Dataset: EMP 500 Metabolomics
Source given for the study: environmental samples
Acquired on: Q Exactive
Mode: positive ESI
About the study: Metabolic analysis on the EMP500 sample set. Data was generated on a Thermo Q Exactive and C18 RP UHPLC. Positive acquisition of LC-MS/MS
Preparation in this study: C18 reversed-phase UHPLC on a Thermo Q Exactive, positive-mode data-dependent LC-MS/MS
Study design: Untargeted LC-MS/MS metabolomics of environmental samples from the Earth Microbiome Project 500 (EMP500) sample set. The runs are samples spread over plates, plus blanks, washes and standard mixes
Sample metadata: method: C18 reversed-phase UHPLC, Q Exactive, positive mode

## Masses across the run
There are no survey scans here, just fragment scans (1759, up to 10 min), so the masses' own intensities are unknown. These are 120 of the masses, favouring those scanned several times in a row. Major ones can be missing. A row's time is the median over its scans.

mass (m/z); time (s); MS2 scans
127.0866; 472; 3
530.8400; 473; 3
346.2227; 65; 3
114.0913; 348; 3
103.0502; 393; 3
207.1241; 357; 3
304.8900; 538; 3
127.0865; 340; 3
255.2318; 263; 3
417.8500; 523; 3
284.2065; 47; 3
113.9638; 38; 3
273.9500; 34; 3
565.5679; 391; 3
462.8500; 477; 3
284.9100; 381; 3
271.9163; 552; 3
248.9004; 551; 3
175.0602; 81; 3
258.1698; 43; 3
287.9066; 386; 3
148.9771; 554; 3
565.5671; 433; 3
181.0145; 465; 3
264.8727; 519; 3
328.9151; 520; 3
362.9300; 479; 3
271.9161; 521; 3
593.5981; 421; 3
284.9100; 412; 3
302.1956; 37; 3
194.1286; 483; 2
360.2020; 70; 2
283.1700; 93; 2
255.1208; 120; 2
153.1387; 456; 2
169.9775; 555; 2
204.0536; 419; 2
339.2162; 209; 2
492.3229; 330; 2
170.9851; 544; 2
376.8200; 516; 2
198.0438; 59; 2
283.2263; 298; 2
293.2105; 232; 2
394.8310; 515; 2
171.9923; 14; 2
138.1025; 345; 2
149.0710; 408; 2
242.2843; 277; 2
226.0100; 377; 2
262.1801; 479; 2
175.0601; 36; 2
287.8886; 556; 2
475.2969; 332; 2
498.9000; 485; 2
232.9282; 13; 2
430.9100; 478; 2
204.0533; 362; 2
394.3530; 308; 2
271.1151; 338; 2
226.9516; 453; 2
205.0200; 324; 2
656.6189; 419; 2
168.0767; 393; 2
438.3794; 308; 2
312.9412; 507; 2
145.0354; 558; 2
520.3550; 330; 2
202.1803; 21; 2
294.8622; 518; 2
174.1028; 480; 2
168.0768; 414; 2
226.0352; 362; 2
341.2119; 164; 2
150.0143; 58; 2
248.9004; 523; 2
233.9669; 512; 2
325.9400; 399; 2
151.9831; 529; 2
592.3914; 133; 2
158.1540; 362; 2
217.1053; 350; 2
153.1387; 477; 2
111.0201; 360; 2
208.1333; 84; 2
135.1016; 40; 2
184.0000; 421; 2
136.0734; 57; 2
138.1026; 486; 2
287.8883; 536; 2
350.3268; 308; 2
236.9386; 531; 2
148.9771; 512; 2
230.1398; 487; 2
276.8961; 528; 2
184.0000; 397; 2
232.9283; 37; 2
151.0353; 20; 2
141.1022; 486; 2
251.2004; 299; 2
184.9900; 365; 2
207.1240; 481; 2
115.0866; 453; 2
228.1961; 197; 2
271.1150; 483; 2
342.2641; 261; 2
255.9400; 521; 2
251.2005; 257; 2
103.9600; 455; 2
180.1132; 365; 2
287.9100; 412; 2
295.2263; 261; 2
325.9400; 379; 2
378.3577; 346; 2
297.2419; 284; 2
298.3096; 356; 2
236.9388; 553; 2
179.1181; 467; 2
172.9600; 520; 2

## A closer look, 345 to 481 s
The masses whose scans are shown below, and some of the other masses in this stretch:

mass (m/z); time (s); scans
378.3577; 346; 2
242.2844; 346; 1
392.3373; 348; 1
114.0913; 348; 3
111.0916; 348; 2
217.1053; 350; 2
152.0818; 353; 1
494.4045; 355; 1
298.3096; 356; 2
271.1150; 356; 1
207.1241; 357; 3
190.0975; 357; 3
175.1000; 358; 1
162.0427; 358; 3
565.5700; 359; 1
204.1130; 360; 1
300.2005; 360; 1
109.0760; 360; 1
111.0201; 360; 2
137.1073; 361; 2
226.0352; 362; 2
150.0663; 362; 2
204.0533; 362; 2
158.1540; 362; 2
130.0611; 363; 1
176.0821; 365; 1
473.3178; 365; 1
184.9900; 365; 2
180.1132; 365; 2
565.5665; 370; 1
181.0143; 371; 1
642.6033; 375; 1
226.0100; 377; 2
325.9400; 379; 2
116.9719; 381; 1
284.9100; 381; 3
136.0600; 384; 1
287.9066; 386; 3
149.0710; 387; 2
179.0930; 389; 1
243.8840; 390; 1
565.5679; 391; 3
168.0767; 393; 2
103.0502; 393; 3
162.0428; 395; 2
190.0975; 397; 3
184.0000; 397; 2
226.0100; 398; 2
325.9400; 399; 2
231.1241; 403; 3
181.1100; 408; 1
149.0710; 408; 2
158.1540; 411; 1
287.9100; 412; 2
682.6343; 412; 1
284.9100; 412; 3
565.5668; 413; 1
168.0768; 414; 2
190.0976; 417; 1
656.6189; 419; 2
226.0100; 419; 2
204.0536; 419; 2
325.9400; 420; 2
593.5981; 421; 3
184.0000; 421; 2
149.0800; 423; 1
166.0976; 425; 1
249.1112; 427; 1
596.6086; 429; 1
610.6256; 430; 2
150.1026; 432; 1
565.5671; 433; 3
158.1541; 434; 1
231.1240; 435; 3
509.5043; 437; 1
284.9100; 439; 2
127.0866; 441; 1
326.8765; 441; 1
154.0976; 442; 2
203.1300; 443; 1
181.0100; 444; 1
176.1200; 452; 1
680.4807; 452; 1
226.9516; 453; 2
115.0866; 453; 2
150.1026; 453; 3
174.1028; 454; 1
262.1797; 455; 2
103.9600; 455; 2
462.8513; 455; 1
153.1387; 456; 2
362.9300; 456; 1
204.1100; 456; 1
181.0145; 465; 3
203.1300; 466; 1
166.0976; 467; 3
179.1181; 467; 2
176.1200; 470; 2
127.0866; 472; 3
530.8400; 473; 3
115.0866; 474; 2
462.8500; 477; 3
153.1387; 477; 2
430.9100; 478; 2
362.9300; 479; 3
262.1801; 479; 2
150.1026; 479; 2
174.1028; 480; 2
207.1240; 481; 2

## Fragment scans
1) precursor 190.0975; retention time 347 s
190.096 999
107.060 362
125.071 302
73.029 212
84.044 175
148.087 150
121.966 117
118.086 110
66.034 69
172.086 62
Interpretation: Precursor loses C2H2O to 148.087. Low-mass fragments fit 148.087 C8H10N3+, 107.060 C6H7N2+, 84.044 C4H6NO+, 66.034 C4H4N+. Often a marker: 84.044 (glutamate or glutamine fragment); isomers are possible.

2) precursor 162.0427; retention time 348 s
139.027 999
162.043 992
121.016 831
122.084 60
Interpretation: Likely calcium adduct ion: CaC2H10N4O2+.

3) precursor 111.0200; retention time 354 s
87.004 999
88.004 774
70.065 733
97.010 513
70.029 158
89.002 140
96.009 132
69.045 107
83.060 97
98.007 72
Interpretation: Unknown.

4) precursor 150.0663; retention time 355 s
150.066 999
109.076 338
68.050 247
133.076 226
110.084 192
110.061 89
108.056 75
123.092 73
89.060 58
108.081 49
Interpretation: Ion formula probably C7H8N3O+.

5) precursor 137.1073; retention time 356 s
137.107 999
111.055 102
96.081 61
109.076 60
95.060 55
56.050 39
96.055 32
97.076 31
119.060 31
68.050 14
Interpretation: The ion is C8H13N2+.
Annotated peaks:
m/z 56.050 C3H6N+
m/z 68.050 C4H6N+
m/z 95.060 C5H7N2+
m/z 96.081 C6H10N+
m/z 97.076 C5H9N2+
m/z 109.076 C6H9N2+
m/z 137.107 C8H13N2+ (precursor)

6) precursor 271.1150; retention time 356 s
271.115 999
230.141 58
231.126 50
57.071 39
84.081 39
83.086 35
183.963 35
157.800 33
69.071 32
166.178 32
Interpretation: Reads as inorganic or metal-containing ion. A better scan would help confirm this.

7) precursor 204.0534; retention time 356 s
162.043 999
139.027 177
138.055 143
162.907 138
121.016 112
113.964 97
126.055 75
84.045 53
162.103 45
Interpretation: Likely formula C8H11N3O ([M+K]+, ion C8H11KN3O+). This ion alone may not settle the call.
Annotated peaks:
m/z 84.045 C4H6NO+
m/z 121.016 C4H6KN2+
m/z 139.027 C4H8KN2O+
m/z 162.043 C6H9KN3+

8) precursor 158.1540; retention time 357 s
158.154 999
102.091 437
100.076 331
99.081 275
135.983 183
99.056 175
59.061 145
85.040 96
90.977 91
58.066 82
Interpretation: Likely formula C9H19NO ([M+H]+, ion C9H20NO+).
Annotated peaks:
m/z 58.066 C3H8N+
m/z 99.081 C6H11O+
m/z 100.076 C5H10NO+
m/z 102.091 C5H12NO+
m/z 158.154 C9H20NO+ (precursor)

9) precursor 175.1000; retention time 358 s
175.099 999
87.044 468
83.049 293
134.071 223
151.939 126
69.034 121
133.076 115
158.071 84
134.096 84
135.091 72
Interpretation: Low-mass fragments fit 134.096 C9H12N+.

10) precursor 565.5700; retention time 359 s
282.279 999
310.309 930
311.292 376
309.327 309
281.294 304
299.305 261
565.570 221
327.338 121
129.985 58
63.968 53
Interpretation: [M+H]+ of C36H72N2O2; probably N-[2-(hexadecanoylamino)ethyl]octadecanamide, CCCCCCCCCCCCCCCCCC(=O)NCCNC(=O)CCCCCCCCCCCCCCC or a near isomer.
Annotated peaks:
m/z 281.294 C18H37N2+
m/z 282.279 C18H36NO+
m/z 299.305 C18H39N2O+
m/z 309.327 C20H41N2+
m/z 310.309 C20H40NO+
m/z 327.338 C20H43N2O+
m/z 565.570 C36H73N2O2+ (precursor)

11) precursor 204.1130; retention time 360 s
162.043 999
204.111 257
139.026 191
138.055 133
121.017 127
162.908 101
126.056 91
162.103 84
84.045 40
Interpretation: Ion formula probably C11H14N3O+. This spectrum alone may not be enough to confirm it. Much of the strong signal is not assigned to this ion.

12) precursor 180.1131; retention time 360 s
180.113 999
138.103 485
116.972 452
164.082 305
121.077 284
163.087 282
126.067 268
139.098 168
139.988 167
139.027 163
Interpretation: Ion formula probably C9H14N3O+.
Annotated peaks:
m/z 121.077 C7H9N2+
m/z 126.067 C5H8N3O+
m/z 138.103 C7H12N3+
m/z 163.087 C9H11N2O+
m/z 164.082 C8H10N3O+
m/z 180.113 C9H14N3O+ (precursor)

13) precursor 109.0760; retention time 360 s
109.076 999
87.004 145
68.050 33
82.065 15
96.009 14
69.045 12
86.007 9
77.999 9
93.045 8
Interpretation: Likely formula C6H8N2 ([M+H]+, ion C6H9N2+).

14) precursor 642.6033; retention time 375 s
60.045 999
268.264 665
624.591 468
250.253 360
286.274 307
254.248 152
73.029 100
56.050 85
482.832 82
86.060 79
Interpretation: Lipid Cer 39:0;O4 (C39H79NO5, [M+H]+); chains and positions are not fixed.
Annotated peaks:
m/z 56.050 C3H6N+
m/z 60.045 C2H6NO+
m/z 73.029 C3H5O2+
m/z 86.060 C4H8NO+
m/z 250.253 C17H32N+
m/z 254.248 C16H32NO+
m/z 268.264 C17H34NO+
m/z 286.274 C17H36NO2+
m/z 624.591 C39H78NO4+

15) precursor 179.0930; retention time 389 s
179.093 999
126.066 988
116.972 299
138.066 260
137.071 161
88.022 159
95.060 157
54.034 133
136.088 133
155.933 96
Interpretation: Ion formula probably C8H11N4O+. This spectrum alone may not be enough to confirm it.
Annotated peaks:
m/z 54.034 C3H4N+
m/z 95.060 C5H7N2+
m/z 126.066 C5H8N3O+
m/z 136.088 C7H10N3+
m/z 137.071 C7H9N2O+
m/z 138.066 C6H8N3O+
m/z 179.093 C8H11N4O+ (precursor)

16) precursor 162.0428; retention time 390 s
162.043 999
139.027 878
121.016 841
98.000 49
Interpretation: Likely calcium adduct ion: CaC2H10N4O2+.

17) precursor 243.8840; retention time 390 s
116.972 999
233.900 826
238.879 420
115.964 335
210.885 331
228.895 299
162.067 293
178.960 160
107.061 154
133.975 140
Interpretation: Reads as inorganic or metal-containing ion.

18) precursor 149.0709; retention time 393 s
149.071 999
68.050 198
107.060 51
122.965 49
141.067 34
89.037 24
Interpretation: The ion is C8H9N2O+.
Annotated peaks:
m/z 68.050 C4H6N+
m/z 107.060 C6H7N2+
m/z 149.071 C8H9N2O+ (precursor)

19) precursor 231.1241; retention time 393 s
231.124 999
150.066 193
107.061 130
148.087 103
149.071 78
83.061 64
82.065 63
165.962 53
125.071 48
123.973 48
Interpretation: Likely formula C12H14N4O ([M+H]+, ion C12H15N4O+).
Annotated peaks:
m/z 82.065 C5H8N+
m/z 83.061 C4H7N2+
m/z 107.061 C6H7N2+
m/z 125.071 C6H9N2O+
m/z 148.087 C8H10N3+
m/z 149.071 C8H9N2O+
m/z 150.066 C7H8N3O+
m/z 231.124 C12H15N4O+ (precursor)
Candidates for C12H14N4O [M+H]+, with the chance of each:
Cc1cc(-n2c(C)nc(C)cc2=O)nc(C)n1 (in silico), p=6%
Cc1cc(N2N=C(C3CC3)CC2=O)nc(C)n1, p=4%
other, p=90%

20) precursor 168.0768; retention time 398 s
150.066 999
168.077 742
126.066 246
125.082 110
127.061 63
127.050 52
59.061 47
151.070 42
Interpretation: Likely formula C7H9N3O2 ([M+H]+, ion C7H10N3O2+).
Annotated peaks:
m/z 59.061 C2H7N2+
m/z 126.066 C5H8N3O+
m/z 127.050 C5H7N2O2+
m/z 150.066 C7H8N3O+
m/z 168.077 C7H10N3O2+ (precursor)
Candidates for C7H9N3O2 [M+H]+, with the chance of each:
N-(6-methoxypyrimidin-4-yl)acetamide, COc1cc(NC(C)=O)ncn1, p=6%
CC(=O)c1c(N)nc(C)[nH]c1=O (in silico), p=4%
N-(2-methyl-6-oxo-1H-pyrimidin-4-yl)acetamide, CC(=O)Nc1cc(=O)[nH]c(C)n1 (in silico), p=3%
other, p=87%

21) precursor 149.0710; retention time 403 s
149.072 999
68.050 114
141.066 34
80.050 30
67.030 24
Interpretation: The ion is C8H9N2O+.
Annotated peaks:
m/z 67.030 C3H3N2+
m/z 68.050 C4H6N+
m/z 80.050 C5H6N+
m/z 149.072 C8H9N2O+ (precursor)

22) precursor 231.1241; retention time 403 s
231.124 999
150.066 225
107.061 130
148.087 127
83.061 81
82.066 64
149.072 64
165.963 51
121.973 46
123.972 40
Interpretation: Likely formula C12H14N4O ([M+H]+, ion C12H15N4O+).
Annotated peaks:
m/z 82.066 C5H8N+
m/z 83.061 C4H7N2+
m/z 107.061 C6H7N2+
m/z 148.087 C8H10N3+
m/z 149.072 C8H9N2O+
m/z 150.066 C7H8N3O+
m/z 231.124 C12H15N4O+ (precursor)
Candidates for C12H14N4O [M+H]+, with the chance of each:
Cc1cc(-n2c(C)nc(C)cc2=O)nc(C)n1 (in silico), p=6%
Cc1cc(N2N=C(C3CC3)CC2=O)nc(C)n1, p=4%
other, p=90%

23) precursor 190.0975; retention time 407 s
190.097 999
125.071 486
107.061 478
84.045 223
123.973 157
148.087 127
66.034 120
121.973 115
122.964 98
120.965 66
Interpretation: Likely formula C10H11N3O ([M+H]+, ion C10H12N3O+).
Annotated peaks:
m/z 66.034 C4H4N+
m/z 84.045 C4H6NO+
m/z 107.061 C6H7N2+
m/z 125.071 C6H9N2O+
m/z 148.087 C8H10N3+
m/z 190.097 C10H12N3O+ (precursor)
Candidates for C10H11N3O [M+H]+, with the chance of each:
Cc1cc(C)n2c(=O)cc(C)nc2n1 (in silico), p=20%
other, p=80%

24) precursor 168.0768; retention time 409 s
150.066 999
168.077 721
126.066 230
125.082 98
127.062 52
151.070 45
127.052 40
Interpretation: Likely formula C7H9N3O2 ([M+H]+, ion C7H10N3O2+).
Annotated peaks:
m/z 126.066 C5H8N3O+
m/z 150.066 C7H8N3O+
m/z 168.077 C7H10N3O2+ (precursor)
Candidates for C7H9N3O2 [M+H]+, with the chance of each:
N-(6-methoxypyrimidin-4-yl)acetamide, COc1cc(NC(C)=O)ncn1, p=6%
CC(=O)c1c(N)nc(C)[nH]c1=O (in silico), p=4%
N-(2-methyl-6-oxo-1H-pyrimidin-4-yl)acetamide, CC(=O)Nc1cc(=O)[nH]c(C)n1 (in silico), p=3%
other, p=87%

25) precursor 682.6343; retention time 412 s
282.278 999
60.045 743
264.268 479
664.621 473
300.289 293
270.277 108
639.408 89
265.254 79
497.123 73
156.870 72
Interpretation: Likely formula C42H83NO5 ([M+H]+, ion C42H84NO5+).
Annotated peaks:
m/z 60.045 C2H6NO+
m/z 264.268 C18H34N+
m/z 265.254 C18H33O+
m/z 282.278 C18H36NO+
m/z 300.289 C18H38NO2+
m/z 664.621 C42H82NO4+

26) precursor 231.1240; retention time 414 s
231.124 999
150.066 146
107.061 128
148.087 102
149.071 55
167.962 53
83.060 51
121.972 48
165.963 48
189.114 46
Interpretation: Likely formula C12H14N4O ([M+H]+, ion C12H15N4O+).
Annotated peaks:
m/z 83.060 C4H7N2+
m/z 107.061 C6H7N2+
m/z 148.087 C8H10N3+
m/z 149.071 C8H9N2O+
m/z 150.066 C7H8N3O+
m/z 189.114 C10H13N4+
m/z 231.124 C12H15N4O+ (precursor)
Candidates for C12H14N4O [M+H]+, with the chance of each:
Cc1cc(-n2c(C)nc(C)cc2=O)nc(C)n1 (in silico), p=6%
Cc1cc(N2N=C(C3CC3)CC2=O)nc(C)n1, p=4%
other, p=90%

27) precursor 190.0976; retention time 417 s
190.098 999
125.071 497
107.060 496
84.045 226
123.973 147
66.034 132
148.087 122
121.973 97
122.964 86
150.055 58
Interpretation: Likely formula C10H11N3O ([M+H]+, ion C10H12N3O+).
Annotated peaks:
m/z 66.034 C4H4N+
m/z 84.045 C4H6NO+
m/z 107.060 C6H7N2+
m/z 125.071 C6H9N2O+
m/z 148.087 C8H10N3+
m/z 190.098 C10H12N3O+ (precursor)
Candidates for C10H11N3O [M+H]+, with the chance of each:
Cc1cc(C)n2c(=O)cc(C)nc2n1 (in silico), p=20%
other, p=80%

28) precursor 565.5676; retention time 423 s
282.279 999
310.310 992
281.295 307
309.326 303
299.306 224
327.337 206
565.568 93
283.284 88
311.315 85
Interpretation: The ion is C36H73N2O2+.
Annotated peaks:
m/z 281.295 C18H37N2+
m/z 282.279 C18H36NO+
m/z 299.306 C18H39N2O+
m/z 309.326 C20H41N2+
m/z 310.310 C20H40NO+
m/z 327.337 C20H43N2O+
m/z 565.568 C36H73N2O2+ (precursor)

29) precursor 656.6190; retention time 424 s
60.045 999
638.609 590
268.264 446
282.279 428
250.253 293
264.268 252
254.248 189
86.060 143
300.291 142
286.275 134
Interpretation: Tentatively the lipid Cer 40:0;O4 (C40H81NO5, [M+H]+).
Annotated peaks:
m/z 60.045 C2H6NO+
m/z 86.060 C4H8NO+
m/z 250.253 C17H32N+
m/z 254.248 C16H32NO+
m/z 264.268 C18H34N+
m/z 268.264 C17H34NO+
m/z 282.279 C18H36NO+
m/z 286.275 C17H36NO2+
m/z 300.291 C18H38NO2+
m/z 638.609 C40H80NO4+

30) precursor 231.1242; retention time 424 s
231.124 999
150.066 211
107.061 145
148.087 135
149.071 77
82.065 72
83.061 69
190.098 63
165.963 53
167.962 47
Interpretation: The ion is C12H15N4O+.
Annotated peaks:
m/z 82.065 C5H8N+
m/z 83.061 C4H7N2+
m/z 107.061 C6H7N2+
m/z 148.087 C8H10N3+
m/z 149.071 C8H9N2O+
m/z 150.066 C7H8N3O+
m/z 190.098 C10H12N3O+
m/z 231.124 C12H15N4O+ (precursor)

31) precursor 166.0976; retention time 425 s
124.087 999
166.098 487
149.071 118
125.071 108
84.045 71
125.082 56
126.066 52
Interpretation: The ion is C8H12N3O+.
Annotated peaks:
m/z 84.045 C4H6NO+
m/z 124.087 C6H10N3+
m/z 125.071 C6H9N2O+
m/z 126.066 C5H8N3O+
m/z 149.071 C8H9N2O+
m/z 166.098 C8H12N3O+ (precursor)

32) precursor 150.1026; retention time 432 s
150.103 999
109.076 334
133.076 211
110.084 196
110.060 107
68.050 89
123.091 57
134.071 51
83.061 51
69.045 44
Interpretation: The ion is C8H12N3+.
Annotated peaks:
m/z 68.050 C4H6N+
m/z 69.045 C3H5N2+
m/z 83.061 C4H7N2+
m/z 109.076 C6H9N2+
m/z 123.091 C7H11N2+
m/z 133.076 C8H9N2+
m/z 134.071 C7H8N3+
m/z 150.103 C8H12N3+ (precursor)

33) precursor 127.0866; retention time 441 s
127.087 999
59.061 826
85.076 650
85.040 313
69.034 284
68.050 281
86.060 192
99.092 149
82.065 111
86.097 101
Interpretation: The ion is C6H11N2O+.
Annotated peaks:
m/z 59.061 C2H7N2+
m/z 68.050 C4H6N+
m/z 69.034 C4H5O+
m/z 82.065 C5H8N+
m/z 85.040 C3H5N2O+
m/z 85.076 C4H9N2+
m/z 86.060 C4H8NO+
m/z 99.092 C5H11N2+
m/z 127.087 C6H11N2O+ (precursor)

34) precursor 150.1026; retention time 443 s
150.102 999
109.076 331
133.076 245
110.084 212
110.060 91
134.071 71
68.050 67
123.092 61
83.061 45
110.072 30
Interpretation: The ion is C8H12N3+.
Annotated peaks:
m/z 68.050 C4H6N+
m/z 83.061 C4H7N2+
m/z 109.076 C6H9N2+
m/z 110.072 C5H8N3+
m/z 123.092 C7H11N2+
m/z 133.076 C8H9N2+
m/z 134.071 C7H8N3+
m/z 150.102 C8H12N3+ (precursor)

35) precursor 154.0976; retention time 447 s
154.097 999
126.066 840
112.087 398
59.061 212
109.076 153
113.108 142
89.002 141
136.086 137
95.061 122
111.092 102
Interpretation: Likely formula C7H11N3O ([M+H]+, ion C7H12N3O+).
Annotated peaks:
m/z 59.061 C2H7N2+
m/z 95.061 C5H7N2+
m/z 109.076 C6H9N2+
m/z 111.092 C6H11N2+
m/z 112.087 C5H10N3+
m/z 126.066 C5H8N3O+
m/z 136.086 C7H10N3+
m/z 154.097 C7H12N3O+ (precursor)
Candidates for C7H11N3O [M+H]+, with the chance of each:
N-Acetylhistamine, CC(=O)NCCc1c[nH]cn1, p=34%
other, p=66%

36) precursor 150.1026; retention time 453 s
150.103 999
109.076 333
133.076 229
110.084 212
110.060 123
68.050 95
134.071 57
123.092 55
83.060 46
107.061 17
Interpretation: The ion is C8H12N3+.
Annotated peaks:
m/z 68.050 C4H6N+
m/z 83.060 C4H7N2+
m/z 107.061 C6H7N2+
m/z 109.076 C6H9N2+
m/z 123.092 C7H11N2+
m/z 133.076 C8H9N2+
m/z 134.071 C7H8N3+
m/z 150.103 C8H12N3+ (precursor)

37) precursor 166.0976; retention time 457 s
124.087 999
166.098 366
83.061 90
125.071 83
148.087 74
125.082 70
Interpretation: Likely formula C8H11N3O ([M+H]+, ion C8H12N3O+).
Annotated peaks:
m/z 83.061 C4H7N2+
m/z 124.087 C6H10N3+
m/z 125.071 C6H9N2O+
m/z 148.087 C8H10N3+
m/z 166.098 C8H12N3O+ (precursor)
Candidates for C8H11N3O [M+H]+, with the chance of each:
N-(2,5-dimethylpyrimidin-4-yl)acetamide, CC(=O)Nc1nc(C)ncc1C (in silico), p=9%
CC(=O)Nc1cnc(C)nc1C (in silico), p=4%
CC(=O)Nc1nc(C)cnc1C (in silico), p=4%
other, p=83%

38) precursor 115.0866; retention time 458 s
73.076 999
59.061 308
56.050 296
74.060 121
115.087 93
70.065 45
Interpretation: Likely formula C5H10N2O ([M+H]+, ion C5H11N2O+).
Annotated peaks:
m/z 56.050 C3H6N+
m/z 59.061 C2H7N2+
m/z 70.065 C4H8N+
m/z 73.076 C3H9N2+
m/z 74.060 C3H8NO+
m/z 115.087 C5H11N2O+ (precursor)
Candidates for C5H10N2O [M+H]+, with the chance of each:
N-(1-aminopropylidene)acetamide, CCC(N)=NC(C)=O, p=11%
N-ethanimidoyl-N-methylacetamide, CC(=N)N(C)C(C)=O, p=5%
other, p=84%

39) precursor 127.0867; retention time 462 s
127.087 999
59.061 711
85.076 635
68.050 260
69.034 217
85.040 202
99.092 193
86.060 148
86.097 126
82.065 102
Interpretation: Likely formula C6H10N2O ([M+H]+, ion C6H11N2O+).
Annotated peaks:
m/z 59.061 C2H7N2+
m/z 68.050 C4H6N+
m/z 69.034 C4H5O+
m/z 82.065 C5H8N+
m/z 85.040 C3H5N2O+
m/z 85.076 C4H9N2+
m/z 86.060 C4H8NO+
m/z 99.092 C5H11N2+
m/z 127.087 C6H11N2O+ (precursor)
Candidates for C6H10N2O [M+H]+, with the chance of each:
2,4-dimethyl-4,5-dihydro-1H-pyrimidin-6-one, CC1=NC(C)CC(=O)N1, p=45%
2-methyl-1,4,5,6-tetrahydro-1,3-diazepin-7-one, CC1=NCCCC(=O)N1, p=6%
other, p=49%

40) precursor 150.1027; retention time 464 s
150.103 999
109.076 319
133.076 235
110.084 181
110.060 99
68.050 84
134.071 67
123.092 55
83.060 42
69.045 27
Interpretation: The ion is C8H12N3+.
Annotated peaks:
m/z 68.050 C4H6N+
m/z 69.045 C3H5N2+
m/z 83.060 C4H7N2+
m/z 109.076 C6H9N2+
m/z 123.092 C7H11N2+
m/z 133.076 C8H9N2+
m/z 134.071 C7H8N3+
m/z 150.103 C8H12N3+ (precursor)

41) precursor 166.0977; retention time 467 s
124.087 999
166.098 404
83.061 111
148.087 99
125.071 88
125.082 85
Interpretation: Likely formula C8H11N3O ([M+H]+, ion C8H12N3O+).
Annotated peaks:
m/z 83.061 C4H7N2+
m/z 124.087 C6H10N3+
m/z 125.071 C6H9N2O+
m/z 148.087 C8H10N3+
m/z 166.098 C8H12N3O+ (precursor)
Candidates for C8H11N3O [M+H]+, with the chance of each:
N-(2,5-dimethylpyrimidin-4-yl)acetamide, CC(=O)Nc1nc(C)ncc1C (in silico), p=9%
CC(=O)Nc1cnc(C)nc1C (in silico), p=4%
CC(=O)Nc1nc(C)cnc1C (in silico), p=4%
other, p=83%

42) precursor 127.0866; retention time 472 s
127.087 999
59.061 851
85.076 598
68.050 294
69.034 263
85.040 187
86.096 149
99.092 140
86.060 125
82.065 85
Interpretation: Likely formula C6H10N2O ([M+H]+, ion C6H11N2O+).
Annotated peaks:
m/z 59.061 C2H7N2+
m/z 68.050 C4H6N+
m/z 69.034 C4H5O+
m/z 82.065 C5H8N+
m/z 85.040 C3H5N2O+
m/z 85.076 C4H9N2+
m/z 86.060 C4H8NO+
m/z 99.092 C5H11N2+
m/z 127.087 C6H11N2O+ (precursor)
Candidates for C6H10N2O [M+H]+, with the chance of each:
2,4-dimethyl-4,5-dihydro-1H-pyrimidin-6-one, CC1=NC(C)CC(=O)N1, p=45%
2-methyl-1,4,5,6-tetrahydro-1,3-diazepin-7-one, CC1=NCCCC(=O)N1, p=6%
other, p=49%

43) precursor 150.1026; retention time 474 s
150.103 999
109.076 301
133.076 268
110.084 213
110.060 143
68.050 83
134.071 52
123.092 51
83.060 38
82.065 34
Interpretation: The ion is C8H12N3+.
Annotated peaks:
m/z 68.050 C4H6N+
m/z 82.065 C5H8N+
m/z 83.060 C4H7N2+
m/z 109.076 C6H9N2+
m/z 123.092 C7H11N2+
m/z 133.076 C8H9N2+
m/z 134.071 C7H8N3+
m/z 150.103 C8H12N3+ (precursor)

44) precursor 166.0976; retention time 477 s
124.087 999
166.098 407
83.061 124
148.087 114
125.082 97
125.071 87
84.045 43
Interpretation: The ion is C8H12N3O+.
Annotated peaks:
m/z 83.061 C4H7N2+
m/z 84.045 C4H6NO+
m/z 124.087 C6H10N3+
m/z 125.071 C6H9N2O+
m/z 148.087 C8H10N3+
m/z 166.098 C8H12N3O+ (precursor)

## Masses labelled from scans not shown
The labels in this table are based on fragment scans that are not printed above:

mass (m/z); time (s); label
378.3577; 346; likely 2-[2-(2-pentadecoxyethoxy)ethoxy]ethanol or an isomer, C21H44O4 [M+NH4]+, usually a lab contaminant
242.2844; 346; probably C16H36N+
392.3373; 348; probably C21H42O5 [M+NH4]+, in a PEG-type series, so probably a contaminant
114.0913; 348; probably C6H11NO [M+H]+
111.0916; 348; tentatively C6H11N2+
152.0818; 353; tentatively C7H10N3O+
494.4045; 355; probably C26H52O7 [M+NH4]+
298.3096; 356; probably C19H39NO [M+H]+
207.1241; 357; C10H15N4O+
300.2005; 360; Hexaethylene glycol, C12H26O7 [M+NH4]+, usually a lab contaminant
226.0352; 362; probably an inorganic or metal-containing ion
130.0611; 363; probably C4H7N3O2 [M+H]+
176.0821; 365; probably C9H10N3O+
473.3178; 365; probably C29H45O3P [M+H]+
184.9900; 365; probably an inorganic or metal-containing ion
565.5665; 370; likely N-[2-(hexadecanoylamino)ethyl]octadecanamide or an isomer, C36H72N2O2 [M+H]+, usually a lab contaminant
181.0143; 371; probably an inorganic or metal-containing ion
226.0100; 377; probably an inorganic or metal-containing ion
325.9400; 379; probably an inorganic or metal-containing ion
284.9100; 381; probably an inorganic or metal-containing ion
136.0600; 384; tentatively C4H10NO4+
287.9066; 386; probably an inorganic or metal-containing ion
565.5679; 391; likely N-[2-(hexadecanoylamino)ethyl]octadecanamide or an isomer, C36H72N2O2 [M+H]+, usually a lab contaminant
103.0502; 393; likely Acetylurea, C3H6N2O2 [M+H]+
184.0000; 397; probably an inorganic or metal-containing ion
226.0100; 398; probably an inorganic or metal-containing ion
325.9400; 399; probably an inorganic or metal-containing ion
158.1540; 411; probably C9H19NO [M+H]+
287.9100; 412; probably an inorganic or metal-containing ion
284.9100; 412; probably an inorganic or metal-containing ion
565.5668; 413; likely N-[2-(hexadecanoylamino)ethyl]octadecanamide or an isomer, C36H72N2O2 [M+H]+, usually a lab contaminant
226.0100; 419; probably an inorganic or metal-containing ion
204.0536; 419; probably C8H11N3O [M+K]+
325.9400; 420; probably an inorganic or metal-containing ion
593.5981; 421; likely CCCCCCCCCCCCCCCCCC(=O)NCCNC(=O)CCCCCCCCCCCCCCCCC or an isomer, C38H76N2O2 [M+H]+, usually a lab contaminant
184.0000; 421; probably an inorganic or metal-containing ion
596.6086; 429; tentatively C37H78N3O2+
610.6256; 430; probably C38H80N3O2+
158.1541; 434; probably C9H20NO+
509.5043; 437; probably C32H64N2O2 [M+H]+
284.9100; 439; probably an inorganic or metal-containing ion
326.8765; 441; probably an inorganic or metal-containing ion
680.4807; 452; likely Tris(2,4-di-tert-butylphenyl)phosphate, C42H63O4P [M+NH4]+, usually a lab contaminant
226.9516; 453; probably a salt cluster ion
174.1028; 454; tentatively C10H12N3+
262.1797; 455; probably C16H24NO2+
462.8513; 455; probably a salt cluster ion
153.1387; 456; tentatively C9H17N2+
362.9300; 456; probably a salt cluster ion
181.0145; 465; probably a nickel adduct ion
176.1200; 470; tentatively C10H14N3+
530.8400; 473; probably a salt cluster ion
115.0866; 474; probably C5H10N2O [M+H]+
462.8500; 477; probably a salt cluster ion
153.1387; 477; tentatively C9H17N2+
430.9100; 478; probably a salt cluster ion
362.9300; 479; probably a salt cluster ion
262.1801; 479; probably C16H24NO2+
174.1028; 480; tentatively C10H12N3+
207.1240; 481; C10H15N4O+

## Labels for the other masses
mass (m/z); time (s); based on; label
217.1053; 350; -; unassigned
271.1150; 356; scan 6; probably an inorganic or metal-containing ion
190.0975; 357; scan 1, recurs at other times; unassigned (perhaps background, or a peak's tail)
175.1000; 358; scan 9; unassigned
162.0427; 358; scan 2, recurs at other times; probably a calcium adduct ion (perhaps background, or a peak's tail)
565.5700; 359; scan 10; likely N-[2-(hexadecanoylamino)ethyl]octadecanamide or an isomer, C36H72N2O2 [M+H]+, usually a lab contaminant
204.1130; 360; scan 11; tentatively C11H14N3O+ (the spectrum may be mixed)
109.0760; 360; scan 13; probably C6H8N2 [M+H]+
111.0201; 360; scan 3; unassigned
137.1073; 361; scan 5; C8H13N2+
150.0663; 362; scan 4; tentatively C7H8N3O+
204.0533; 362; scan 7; probably C8H11N3O [M+K]+
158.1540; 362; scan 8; probably C9H19NO [M+H]+
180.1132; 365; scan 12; tentatively C9H14N3O+
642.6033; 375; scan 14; Cer 39:0;O4, C39H79NO5 [M+H]+
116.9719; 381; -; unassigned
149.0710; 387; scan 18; C8H9N2O+
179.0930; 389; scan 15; tentatively C8H11N4O+
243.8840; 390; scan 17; probably an inorganic or metal-containing ion
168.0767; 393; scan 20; probably C7H9N3O2 [M+H]+
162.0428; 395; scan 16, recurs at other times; probably a calcium adduct ion (perhaps background, or a peak's tail)
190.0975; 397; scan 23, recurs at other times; probably C10H11N3O [M+H]+ (perhaps background, or a peak's tail)
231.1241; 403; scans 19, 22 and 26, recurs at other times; probably C12H14N4O [M+H]+ (perhaps background, or a peak's tail)
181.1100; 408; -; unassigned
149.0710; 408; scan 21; C8H9N2O+
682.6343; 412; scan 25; probably C42H83NO5 [M+H]+
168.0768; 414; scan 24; probably C7H9N3O2 [M+H]+
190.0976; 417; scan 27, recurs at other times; probably C10H11N3O [M+H]+ (perhaps background, or a peak's tail)
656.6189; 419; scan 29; tentatively Cer 40:0;O4, C40H81NO5 [M+H]+
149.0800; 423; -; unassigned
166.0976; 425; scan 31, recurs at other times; C8H12N3O+ (perhaps background, or a peak's tail)
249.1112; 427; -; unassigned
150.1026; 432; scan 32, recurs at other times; C8H12N3+ (perhaps background, or a peak's tail)
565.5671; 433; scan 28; C36H73N2O2+
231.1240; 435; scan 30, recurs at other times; C12H15N4O+ (perhaps background, or a peak's tail)
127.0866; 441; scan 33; C6H11N2O+
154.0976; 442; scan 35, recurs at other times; probably C7H11N3O [M+H]+ (perhaps background, or a peak's tail)
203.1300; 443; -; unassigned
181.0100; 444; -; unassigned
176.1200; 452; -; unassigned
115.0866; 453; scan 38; probably C5H10N2O [M+H]+
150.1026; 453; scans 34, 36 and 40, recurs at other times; C8H12N3+ (perhaps background, or a peak's tail)
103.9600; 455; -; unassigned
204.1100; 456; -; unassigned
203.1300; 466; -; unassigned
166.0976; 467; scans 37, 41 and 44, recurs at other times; probably C8H11N3O [M+H]+ (perhaps background, or a peak's tail)
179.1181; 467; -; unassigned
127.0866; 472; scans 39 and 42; probably C6H10N2O [M+H]+
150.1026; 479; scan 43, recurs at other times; C8H12N3+ (perhaps background, or a peak's tail)